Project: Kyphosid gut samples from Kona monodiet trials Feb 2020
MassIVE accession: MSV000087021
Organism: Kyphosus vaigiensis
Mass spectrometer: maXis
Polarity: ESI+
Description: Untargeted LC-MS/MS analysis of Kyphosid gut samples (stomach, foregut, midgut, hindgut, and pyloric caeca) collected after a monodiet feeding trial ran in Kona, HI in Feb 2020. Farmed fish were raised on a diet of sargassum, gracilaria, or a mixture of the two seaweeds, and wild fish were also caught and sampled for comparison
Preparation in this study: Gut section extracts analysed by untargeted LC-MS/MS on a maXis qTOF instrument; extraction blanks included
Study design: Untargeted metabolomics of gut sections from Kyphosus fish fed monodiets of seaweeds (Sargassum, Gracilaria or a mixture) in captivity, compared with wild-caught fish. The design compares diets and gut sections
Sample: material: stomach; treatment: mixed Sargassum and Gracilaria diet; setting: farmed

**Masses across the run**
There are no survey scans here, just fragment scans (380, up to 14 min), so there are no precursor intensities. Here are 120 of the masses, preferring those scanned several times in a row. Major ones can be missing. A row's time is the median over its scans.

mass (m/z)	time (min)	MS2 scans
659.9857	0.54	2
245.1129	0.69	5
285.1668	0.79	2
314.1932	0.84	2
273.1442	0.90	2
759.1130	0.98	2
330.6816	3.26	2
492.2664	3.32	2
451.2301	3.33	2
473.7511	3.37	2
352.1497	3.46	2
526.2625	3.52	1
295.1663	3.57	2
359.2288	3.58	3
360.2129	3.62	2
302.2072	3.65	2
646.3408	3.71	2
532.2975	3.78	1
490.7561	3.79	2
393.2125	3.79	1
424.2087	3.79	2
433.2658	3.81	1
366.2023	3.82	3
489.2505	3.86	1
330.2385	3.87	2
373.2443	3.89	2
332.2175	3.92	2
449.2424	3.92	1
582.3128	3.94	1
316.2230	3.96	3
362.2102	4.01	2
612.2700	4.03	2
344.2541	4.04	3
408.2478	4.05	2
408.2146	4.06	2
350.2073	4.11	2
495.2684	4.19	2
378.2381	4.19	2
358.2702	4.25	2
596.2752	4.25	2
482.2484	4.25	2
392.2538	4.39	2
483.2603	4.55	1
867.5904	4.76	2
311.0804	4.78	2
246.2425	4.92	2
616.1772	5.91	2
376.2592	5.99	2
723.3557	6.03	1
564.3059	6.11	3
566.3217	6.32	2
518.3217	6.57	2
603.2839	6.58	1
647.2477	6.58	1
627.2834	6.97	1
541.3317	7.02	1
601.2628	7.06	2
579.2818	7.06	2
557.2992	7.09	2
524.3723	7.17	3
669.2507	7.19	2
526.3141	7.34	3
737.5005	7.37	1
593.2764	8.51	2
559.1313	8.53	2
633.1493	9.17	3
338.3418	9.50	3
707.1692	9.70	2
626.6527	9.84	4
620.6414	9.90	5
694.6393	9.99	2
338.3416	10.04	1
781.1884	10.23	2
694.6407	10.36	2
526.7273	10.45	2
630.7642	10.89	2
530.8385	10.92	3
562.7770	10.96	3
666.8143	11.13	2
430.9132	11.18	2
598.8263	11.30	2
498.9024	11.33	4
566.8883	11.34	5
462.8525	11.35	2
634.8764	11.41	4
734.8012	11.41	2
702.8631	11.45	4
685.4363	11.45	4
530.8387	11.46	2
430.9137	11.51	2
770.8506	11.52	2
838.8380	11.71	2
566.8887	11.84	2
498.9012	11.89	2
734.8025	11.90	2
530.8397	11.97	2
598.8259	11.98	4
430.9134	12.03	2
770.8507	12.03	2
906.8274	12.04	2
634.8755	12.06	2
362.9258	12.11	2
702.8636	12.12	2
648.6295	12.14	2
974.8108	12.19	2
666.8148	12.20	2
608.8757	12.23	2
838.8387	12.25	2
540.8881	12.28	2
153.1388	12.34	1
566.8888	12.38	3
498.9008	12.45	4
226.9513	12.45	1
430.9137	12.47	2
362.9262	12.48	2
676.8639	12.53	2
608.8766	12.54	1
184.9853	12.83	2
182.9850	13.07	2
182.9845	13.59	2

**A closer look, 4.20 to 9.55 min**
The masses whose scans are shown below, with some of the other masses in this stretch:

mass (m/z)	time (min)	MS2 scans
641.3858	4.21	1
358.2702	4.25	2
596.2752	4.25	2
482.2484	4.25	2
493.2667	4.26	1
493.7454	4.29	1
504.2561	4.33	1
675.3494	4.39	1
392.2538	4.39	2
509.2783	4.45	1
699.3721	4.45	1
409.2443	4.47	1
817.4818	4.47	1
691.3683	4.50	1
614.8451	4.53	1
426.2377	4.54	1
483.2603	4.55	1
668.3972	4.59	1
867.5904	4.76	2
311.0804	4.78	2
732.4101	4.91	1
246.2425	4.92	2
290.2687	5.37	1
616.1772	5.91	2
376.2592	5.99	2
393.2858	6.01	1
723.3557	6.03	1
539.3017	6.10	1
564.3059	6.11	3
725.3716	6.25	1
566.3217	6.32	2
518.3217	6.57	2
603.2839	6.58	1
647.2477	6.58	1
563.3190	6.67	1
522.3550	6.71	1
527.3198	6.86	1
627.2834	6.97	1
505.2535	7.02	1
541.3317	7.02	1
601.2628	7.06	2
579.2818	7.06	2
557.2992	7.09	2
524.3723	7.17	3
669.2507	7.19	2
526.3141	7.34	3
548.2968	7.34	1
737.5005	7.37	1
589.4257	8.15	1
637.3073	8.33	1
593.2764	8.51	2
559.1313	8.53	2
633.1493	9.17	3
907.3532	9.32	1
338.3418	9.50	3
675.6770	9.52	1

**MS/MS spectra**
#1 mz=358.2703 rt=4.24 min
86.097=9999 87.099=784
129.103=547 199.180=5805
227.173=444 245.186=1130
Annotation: C18H36N3O4+; most likely C18H35N3O4 as [M+H]+. No structure assigned. A better scan would help confirm this.
Annotated peaks:
86.097 C5H12N+
129.103 C6H13N2O+
245.186 C12H25N2O3+
Candidates for C18H35N3O4 [M+H]+, with the chance of each:
Leu-leu-leu, CC(C)CC(N)C(=O)NC(CC(C)C)C(=O)NC(CC(C)C)C(=O)O (0.12)
Leu-Leu-Ile, CCC(C)C(NC(=O)C(CC(C)C)NC(=O)C(N)CC(C)C)C(=O)O (0.03)
Ile-Ile-Ile, CCC(C)C(N)C(=O)NC(C(=O)NC(C(=O)O)C(C)CC)C(C)CC (0.03)
other (0.82)

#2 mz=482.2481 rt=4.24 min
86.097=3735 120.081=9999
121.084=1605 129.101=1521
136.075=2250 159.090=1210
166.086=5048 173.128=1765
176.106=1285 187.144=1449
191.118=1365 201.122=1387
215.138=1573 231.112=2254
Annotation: Fragments with one fitting formula: 120.081 C8H10N+. Often a marker: 120.081 (phenylalanine immonium); isomers are possible.

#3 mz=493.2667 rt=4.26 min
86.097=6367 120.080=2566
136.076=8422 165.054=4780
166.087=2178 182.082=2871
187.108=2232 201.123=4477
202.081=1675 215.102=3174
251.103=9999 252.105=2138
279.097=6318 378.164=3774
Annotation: Not annotated.

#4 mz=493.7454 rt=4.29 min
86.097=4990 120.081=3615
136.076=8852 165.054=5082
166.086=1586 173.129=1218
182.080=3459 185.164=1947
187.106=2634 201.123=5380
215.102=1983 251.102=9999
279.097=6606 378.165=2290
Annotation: Fragments with one fitting formula: 173.129 C8H17N2O2+, 136.076 C8H10NO+, 120.081 C8H10N+, 86.097 C5H12N+. Often a marker: 136.076 (tyrosine immonium), 120.081 (phenylalanine immonium); isomers are possible.

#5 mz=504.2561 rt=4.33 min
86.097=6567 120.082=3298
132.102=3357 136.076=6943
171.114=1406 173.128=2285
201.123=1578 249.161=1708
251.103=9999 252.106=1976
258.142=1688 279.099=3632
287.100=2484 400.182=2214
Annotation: Fragments with one fitting formula: 171.114 C8H15N2O2+, 136.076 C8H10NO+, 132.102 C6H14NO2+, 120.082 C8H10N+. Often a marker: 136.076 (tyrosine immonium), 120.082 (phenylalanine immonium); isomers are possible.

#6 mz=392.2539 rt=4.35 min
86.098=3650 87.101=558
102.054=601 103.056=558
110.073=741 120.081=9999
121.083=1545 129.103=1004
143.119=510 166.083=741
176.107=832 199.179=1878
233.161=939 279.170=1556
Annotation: [M+H]+ of C21H33N3O4; a weak lead is Phe-Leu-Ile, CCC(C)C(NC(=O)C(CC(C)C)NC(=O)C(N)Cc1ccccc1)C(=O)O or something close to it. Likely class: Polypeptides.
Annotated peaks:
86.098 C5H12N+
120.081 C8H10N+
129.103 C6H13N2O+
143.119 C7H15N2O+
166.083 C4H12N3O4+
176.107 C11H14NO+
279.170 C15H23N2O3+

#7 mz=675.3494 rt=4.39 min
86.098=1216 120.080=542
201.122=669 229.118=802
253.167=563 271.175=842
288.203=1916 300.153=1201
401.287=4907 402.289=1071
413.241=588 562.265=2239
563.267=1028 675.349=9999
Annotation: No confident match or formula.

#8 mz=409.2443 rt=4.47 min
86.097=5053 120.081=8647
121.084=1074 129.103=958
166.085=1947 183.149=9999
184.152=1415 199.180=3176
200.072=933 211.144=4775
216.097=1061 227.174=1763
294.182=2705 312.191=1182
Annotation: Best ion formula, uncertain: C20H33N4O5+. This spectrum alone may not be enough to confirm it.
Annotated peaks:
86.097 C5H12N+
120.081 C8H10N+
129.103 C6H13N2O+
166.085 C7H10N4O+•
183.149 C10H19N2O+
211.144 C11H19N2O2+
294.182 C15H24N3O3+
Candidates for C20H32N4O5 [M+H]+, with the chance of each:
CC(C)C(NC(=O)C1CCCN1C(=O)C1CCCN1C(=O)C1CCCN1)C(=O)O (in silico) (0.12)
other (0.88)

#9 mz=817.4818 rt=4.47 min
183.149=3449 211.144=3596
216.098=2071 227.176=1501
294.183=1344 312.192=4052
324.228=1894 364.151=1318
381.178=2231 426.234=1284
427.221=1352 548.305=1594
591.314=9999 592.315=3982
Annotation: C40H65N8O10+; most likely C40H64N8O10 as [M+H]+. No structure assigned.
Annotated peaks:
211.144 C9H17N5O+•
216.098 C8H14N3O4+
227.176 C12H23N2O2+
294.183 C15H24N3O3+
312.192 C15H26N3O4+
324.228 C17H30N3O3+
548.305 C22H42N7O9+
591.314 C28H43N6O8+

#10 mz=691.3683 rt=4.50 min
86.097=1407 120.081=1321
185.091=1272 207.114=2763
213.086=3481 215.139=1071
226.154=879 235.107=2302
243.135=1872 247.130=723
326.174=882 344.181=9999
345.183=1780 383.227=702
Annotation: Fragments with one fitting formula: 120.081 C8H10N+, 86.097 C5H12N+.

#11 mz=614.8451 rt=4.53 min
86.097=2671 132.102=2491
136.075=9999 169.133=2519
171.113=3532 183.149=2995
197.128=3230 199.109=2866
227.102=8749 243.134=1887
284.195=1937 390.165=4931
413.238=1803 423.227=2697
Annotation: Fragments with one fitting formula: 132.102 C6H14NO2+, 86.097 C5H12N+. Often a marker: 86.097 (leucine or isoleucine immonium); isomers are possible.

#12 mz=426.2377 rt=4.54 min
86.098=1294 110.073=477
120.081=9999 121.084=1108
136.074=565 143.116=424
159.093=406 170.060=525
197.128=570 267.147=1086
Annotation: C24H32N3O4+; most likely C24H31N3O4 as [M+H]+. No structure assigned. Likely class: Polypeptides.
Annotated peaks:
120.081 C8H10N+
159.093 C10H11N2+
170.060 C11H8NO+
197.128 C10H17N2O2+
267.147 C14H21NO4+•
Candidates for C24H31N3O4 [M+H]+, with the chance of each:
Phe-Leu-Phe, CC(C)CC(NC(=O)C(N)Cc1ccccc1)C(=O)NC(Cc1ccccc1)C(=O)O (0.25)
Leu-Phe-Phe, CC(C)CC(N)C(=O)NC(Cc1ccccc1)C(=O)NC(Cc1ccccc1)C(=O)O (0.14)
Phe-Phe-Leu, CC(C)CC(NC(=O)C(Cc1ccccc1)NC(=O)C(N)Cc1ccccc1)C(=O)O (0.04)
Phe-Ile-Phe, CCC(C)C(NC(=O)C(N)Cc1ccccc1)C(=O)NC(Cc1ccccc1)C(=O)O (0.03)
other (0.54)

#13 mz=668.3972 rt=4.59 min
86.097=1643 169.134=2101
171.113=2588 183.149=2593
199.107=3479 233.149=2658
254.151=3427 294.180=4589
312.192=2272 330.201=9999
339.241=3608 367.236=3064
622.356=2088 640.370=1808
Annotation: Precursor loses C2H6O to 622.356. Fragments with one fitting formula: 171.113 C8H15N2O2+, 169.134 C9H17N2O+.

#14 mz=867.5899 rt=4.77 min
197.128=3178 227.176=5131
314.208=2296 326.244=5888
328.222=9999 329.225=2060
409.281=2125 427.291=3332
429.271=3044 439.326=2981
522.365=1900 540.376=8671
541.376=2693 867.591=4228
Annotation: C43H79N8O10+; most likely C43H78N8O10 as [M+H]+. No structure assigned.
Annotated peaks:
197.128 C8H15N5O+•
227.176 C12H23N2O2+
314.208 C15H28N3O4+
326.244 C17H32N3O3+
328.222 C14H28N6O3+•
867.591 C43H79N8O10+ (precursor)

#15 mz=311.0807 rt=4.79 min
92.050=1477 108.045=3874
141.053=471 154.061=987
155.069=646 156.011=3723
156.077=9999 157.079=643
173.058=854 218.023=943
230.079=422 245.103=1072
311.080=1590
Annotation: Likely Sulfadimethoxine, COc1cc(NS(=O)(=O)c2ccc(N)cc2)nc(OC)n1 (C12H14N4O4S, [M+H]+). Likely class: Benzene and substituted derivatives.
Annotated peaks:
92.050 C6H6N+
108.045 C6H6NO+
154.061 C6H8N3O2+
156.011 C6H6NO2S+
156.077 C6H10N3O2+
218.023 C6H8N3O4S+ (C6H7N lost)
311.080 C12H15N4O4S+ (precursor)
Candidates for C12H14N4O4S [M+H]+, with the chance of each:
Sulfadimethoxine, COc1cc(NS(=O)(=O)c2ccc(N)cc2)nc(OC)n1 (0.79)
sulphamoprine, COc1cc(OC)nc(NS(=O)(=O)c2ccc(N)cc2)n1 (0.09)
Sulfadoxine, COc1ncnc(NS(=O)(=O)c2ccc(N)cc2)c1OC (0.05)
other (0.07)

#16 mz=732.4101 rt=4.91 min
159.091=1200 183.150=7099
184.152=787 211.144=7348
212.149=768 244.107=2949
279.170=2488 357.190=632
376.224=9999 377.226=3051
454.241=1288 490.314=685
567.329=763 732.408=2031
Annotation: C39H54N7O7+; most likely C39H53N7O7 as [M+H]+. No structure assigned.
Annotated peaks:
159.091 C10H11N2+
183.150 C10H19N2O+
211.144 C11H19N2O2+
244.107 C11H12N6O+•
279.170 C15H23N2O3+
376.224 C20H30N3O4+
454.241 C19H32N7O6+
567.329 C30H43N6O5+
732.408 C39H54N7O7+ (precursor)

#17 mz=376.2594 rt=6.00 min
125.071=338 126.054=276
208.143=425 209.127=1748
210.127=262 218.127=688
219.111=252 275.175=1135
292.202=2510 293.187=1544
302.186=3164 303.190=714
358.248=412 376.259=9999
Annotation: Likely CC(C)(C)C(=O)Nc1cc(NC(=O)C(C)(C)C)cc(NC(=O)C(C)(C)C)c1 (C21H33N3O3, [M+H]+). Likely class: Benzene and substituted derivatives.
Annotated peaks:
125.071 C6H9N2O+
292.202 C16H26N3O2+ (C5H8O lost)
293.187 C16H25N2O3+ (C5H9N lost)
302.186 C17H24N3O2+ (C4H10O lost)
376.259 C21H34N3O3+ (precursor)
Candidates for C21H33N3O3 [M+H]+, with the chance of each:
CC(C)(C)C(=O)Nc1cc(NC(=O)C(C)(C)C)cc(NC(=O)C(C)(C)C)c1 (0.71)
other (0.29)

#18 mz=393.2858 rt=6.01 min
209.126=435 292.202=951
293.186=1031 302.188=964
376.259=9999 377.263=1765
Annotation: Comes out with scan 17, and together they fit one molecule, C21H33N3O3, as [M+H]+ there and [M+NH4]+ here. So this ion is probably C21H37N4O3+.

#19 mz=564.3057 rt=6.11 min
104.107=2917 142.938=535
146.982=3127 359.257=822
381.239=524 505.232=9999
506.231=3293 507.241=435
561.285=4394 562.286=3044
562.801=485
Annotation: Probably LPC 20:5, C28H48NO7P, as [M+Na]+.
Annotated peaks:
104.107 C5H14NO+
146.982 C2H5NaO4P+
359.257 C21H36NaO3+
505.232 C25H39NaO7P+ (C3H9N lost)

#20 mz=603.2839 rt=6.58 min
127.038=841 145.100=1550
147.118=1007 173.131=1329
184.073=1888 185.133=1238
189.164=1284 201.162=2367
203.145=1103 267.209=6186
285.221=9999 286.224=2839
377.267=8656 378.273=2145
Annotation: Fragments with one fitting formula: 147.118 C11H15+.

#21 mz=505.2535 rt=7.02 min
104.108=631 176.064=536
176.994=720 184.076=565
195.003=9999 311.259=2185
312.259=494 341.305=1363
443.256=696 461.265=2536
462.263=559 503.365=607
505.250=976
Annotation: C22H43NaO9P+; most likely C22H43O9P as [M+Na]+. No structure assigned. Likely class: Glycerophospholipids.
Annotated peaks:
195.003 C3H9NaO6P+
311.259 C19H35O3+
341.305 C21H41O3+
461.265 C21H43NaO7P+ (CO2 lost)
505.250 C22H43NaO9P+ (precursor)

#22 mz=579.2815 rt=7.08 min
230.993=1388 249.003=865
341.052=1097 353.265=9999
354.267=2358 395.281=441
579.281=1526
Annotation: Best ion formula, uncertain: C25H48NaO11S+. Another ion of the same compound would help confirm this.

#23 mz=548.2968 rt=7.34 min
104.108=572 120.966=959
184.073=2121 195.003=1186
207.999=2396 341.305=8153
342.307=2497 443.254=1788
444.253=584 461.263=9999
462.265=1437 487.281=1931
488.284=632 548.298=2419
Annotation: The ion is C24H48NNaO9P+. Likely class: Glycerophospholipids.
Annotated peaks:
104.108 C5H14NO+
195.003 C3H9NaO6P+
207.999 C3H8NNaO6P+
341.305 C21H41O3+
443.254 C21H41NaO6P+
444.253 C22H39NO6P+
487.281 C23H45NaO7P+ (CH3NO2 lost)
548.298 C24H48NNaO9P+ (precursor)

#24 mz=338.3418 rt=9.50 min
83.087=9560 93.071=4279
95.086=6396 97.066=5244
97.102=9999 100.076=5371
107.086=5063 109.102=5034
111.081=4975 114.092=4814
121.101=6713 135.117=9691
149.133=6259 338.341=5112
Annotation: C22H44NO+; most likely C22H43NO as [M+H]+. No structure assigned. Likely class: Fatty Acyls.
Annotated peaks:
83.087 C6H11+
93.071 C7H9+
95.086 C7H11+
97.066 C6H9O+
97.102 C7H13+
100.076 C5H10NO+
107.086 C8H11+
109.102 C8H13+
111.081 C7H11O+
114.092 C6H12NO+
121.101 C9H13+
135.117 C10H15+
149.133 C11H17+
338.341 C22H44NO+ (precursor)

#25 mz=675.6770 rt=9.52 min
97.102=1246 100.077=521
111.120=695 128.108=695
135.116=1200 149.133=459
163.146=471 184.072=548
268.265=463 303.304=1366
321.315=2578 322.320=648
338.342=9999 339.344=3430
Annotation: Elutes with scan 24, and together they fit one molecule, C22H43NO, as [M+H]+ there and [2M+H]+ here. A weak lead: FA 22:1 amide, C22H43NO, [2M+H]+. Another ion of the same compound would help confirm this.
Annotated peaks:
97.102 C7H13+
128.108 C7H14NO+
135.116 C10H15+
149.133 C11H17+
321.315 C22H41O+
338.342 C22H44NO+

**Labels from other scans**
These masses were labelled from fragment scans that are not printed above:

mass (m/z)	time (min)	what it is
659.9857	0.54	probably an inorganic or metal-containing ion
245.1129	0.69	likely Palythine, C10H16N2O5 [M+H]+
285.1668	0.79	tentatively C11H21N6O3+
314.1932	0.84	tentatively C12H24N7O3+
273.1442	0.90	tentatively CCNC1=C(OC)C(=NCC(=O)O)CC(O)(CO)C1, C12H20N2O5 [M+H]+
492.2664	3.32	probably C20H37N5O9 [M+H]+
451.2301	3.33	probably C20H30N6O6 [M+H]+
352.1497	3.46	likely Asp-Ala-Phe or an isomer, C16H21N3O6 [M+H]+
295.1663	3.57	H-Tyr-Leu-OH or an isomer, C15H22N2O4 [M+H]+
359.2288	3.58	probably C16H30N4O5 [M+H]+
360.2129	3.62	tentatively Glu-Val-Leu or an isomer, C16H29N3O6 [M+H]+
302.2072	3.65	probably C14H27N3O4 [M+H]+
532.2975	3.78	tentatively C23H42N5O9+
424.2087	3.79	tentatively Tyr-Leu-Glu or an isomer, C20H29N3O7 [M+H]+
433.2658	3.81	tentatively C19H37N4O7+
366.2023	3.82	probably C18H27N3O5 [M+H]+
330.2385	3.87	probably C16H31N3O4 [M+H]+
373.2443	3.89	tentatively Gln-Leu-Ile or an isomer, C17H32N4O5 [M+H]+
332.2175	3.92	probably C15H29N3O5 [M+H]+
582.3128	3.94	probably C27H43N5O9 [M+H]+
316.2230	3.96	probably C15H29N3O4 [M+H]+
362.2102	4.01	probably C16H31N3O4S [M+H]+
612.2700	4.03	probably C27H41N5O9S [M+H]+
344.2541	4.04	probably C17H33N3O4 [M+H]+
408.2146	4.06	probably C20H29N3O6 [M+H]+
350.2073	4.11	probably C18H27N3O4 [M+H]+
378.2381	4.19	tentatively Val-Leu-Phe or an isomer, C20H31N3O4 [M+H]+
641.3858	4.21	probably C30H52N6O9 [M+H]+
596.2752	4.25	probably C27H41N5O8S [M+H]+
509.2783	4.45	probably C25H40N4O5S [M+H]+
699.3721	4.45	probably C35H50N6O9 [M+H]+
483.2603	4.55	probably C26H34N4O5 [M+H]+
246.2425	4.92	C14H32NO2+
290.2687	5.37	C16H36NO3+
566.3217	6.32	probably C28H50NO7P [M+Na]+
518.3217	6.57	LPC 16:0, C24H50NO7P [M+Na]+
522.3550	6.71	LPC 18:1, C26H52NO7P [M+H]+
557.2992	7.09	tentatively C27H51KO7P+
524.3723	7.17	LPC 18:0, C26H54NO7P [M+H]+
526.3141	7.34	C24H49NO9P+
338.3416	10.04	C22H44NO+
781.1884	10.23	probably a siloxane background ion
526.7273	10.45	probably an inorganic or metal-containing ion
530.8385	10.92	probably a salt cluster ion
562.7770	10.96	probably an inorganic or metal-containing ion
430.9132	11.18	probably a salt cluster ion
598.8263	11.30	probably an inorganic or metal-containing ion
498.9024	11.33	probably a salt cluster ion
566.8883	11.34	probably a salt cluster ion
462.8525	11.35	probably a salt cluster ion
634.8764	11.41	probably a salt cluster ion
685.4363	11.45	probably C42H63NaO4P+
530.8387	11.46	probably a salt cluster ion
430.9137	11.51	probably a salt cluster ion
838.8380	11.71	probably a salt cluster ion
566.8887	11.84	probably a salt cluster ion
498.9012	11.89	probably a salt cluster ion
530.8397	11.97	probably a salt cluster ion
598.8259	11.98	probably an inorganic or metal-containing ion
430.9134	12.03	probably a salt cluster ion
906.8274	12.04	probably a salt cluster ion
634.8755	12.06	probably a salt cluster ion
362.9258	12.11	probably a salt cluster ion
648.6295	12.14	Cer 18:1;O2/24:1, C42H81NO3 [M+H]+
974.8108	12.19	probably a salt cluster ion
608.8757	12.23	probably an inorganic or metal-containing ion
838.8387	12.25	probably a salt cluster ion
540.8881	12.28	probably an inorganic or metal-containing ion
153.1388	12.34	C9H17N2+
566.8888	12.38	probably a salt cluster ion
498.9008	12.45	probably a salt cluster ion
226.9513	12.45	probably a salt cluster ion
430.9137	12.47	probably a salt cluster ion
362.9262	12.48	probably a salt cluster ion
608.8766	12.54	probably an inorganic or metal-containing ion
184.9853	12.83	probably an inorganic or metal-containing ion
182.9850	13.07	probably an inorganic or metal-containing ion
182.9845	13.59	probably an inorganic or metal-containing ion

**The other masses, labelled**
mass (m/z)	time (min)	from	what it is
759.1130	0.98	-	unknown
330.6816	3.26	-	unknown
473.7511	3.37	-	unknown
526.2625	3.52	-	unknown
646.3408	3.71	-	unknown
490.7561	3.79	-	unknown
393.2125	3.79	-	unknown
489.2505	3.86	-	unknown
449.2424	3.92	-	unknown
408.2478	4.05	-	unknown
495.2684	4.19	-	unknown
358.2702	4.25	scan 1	probably C18H35N3O4 [M+H]+
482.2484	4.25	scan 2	unknown
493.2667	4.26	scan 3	unknown
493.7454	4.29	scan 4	unknown
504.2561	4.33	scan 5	unknown
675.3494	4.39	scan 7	unknown
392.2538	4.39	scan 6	tentatively Phe-Leu-Ile or an isomer, C21H33N3O4 [M+H]+
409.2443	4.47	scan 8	tentatively C20H33N4O5+
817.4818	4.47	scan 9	probably C40H64N8O10 [M+H]+
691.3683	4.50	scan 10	unknown
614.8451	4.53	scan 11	unknown
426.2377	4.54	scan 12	probably C24H31N3O4 [M+H]+
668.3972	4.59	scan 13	unknown
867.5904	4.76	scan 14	probably C43H78N8O10 [M+H]+
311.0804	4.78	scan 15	likely Sulfadimethoxine, C12H14N4O4S [M+H]+, often an added standard
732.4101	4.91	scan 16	probably C39H53N7O7 [M+H]+
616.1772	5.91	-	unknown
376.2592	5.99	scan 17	likely CC(C)(C)C(=O)Nc1cc(NC(=O)C(C)(C)C)cc(NC(=O)C(C)(C)C)c1, C21H33N3O3 [M+H]+, usually a lab contaminant
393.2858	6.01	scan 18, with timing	probably [M+NH4]+ of the molecule that gives 376.2592 (C21H33N3O3), usually a lab contaminant
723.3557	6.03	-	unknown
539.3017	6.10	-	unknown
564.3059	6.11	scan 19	likely LPC 20:5, C28H48NO7P [M+Na]+
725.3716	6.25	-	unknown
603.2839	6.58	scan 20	unknown
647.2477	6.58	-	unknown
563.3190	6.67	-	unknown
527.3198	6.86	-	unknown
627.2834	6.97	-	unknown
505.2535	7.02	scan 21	probably C22H43O9P [M+Na]+
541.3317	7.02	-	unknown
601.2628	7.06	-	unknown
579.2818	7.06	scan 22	tentatively C25H48NaO11S+
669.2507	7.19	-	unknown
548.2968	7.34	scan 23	C24H48NNaO9P+
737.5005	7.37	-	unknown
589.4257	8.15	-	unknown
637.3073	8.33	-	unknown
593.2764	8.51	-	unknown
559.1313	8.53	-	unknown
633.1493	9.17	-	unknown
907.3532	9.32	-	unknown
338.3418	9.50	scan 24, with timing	probably [M+H]+ of the molecule that gives 675.6770 (tentatively FA 22:1 amide), usually a lab contaminant
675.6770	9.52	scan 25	tentatively FA 22:1 amide, C22H43NO [2M+H]+, usually a lab contaminant
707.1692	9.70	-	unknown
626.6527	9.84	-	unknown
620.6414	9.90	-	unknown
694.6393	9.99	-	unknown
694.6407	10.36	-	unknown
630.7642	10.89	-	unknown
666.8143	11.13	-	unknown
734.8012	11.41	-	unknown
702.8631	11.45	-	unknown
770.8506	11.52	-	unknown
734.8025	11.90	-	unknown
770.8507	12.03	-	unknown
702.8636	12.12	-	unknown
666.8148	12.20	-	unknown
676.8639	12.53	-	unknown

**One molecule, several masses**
- At 5.99 min, 2 masses probably come from one molecule, likely CC(C)(C)C(=O)Nc1cc(NC(=O)C(C)(C)C)cc(NC(=O)C(C)(C)C)c1 (C21H33N3O3), usually a lab contaminant: 376.2592 [M+H]+ and 393.2858 [M+NH4]+.
- At 9.52 min, 2 masses probably come from one molecule, tentatively FA 22:1 amide (C22H43NO), usually a lab contaminant: 675.6770 [2M+H]+ and 338.3418 [M+H]+.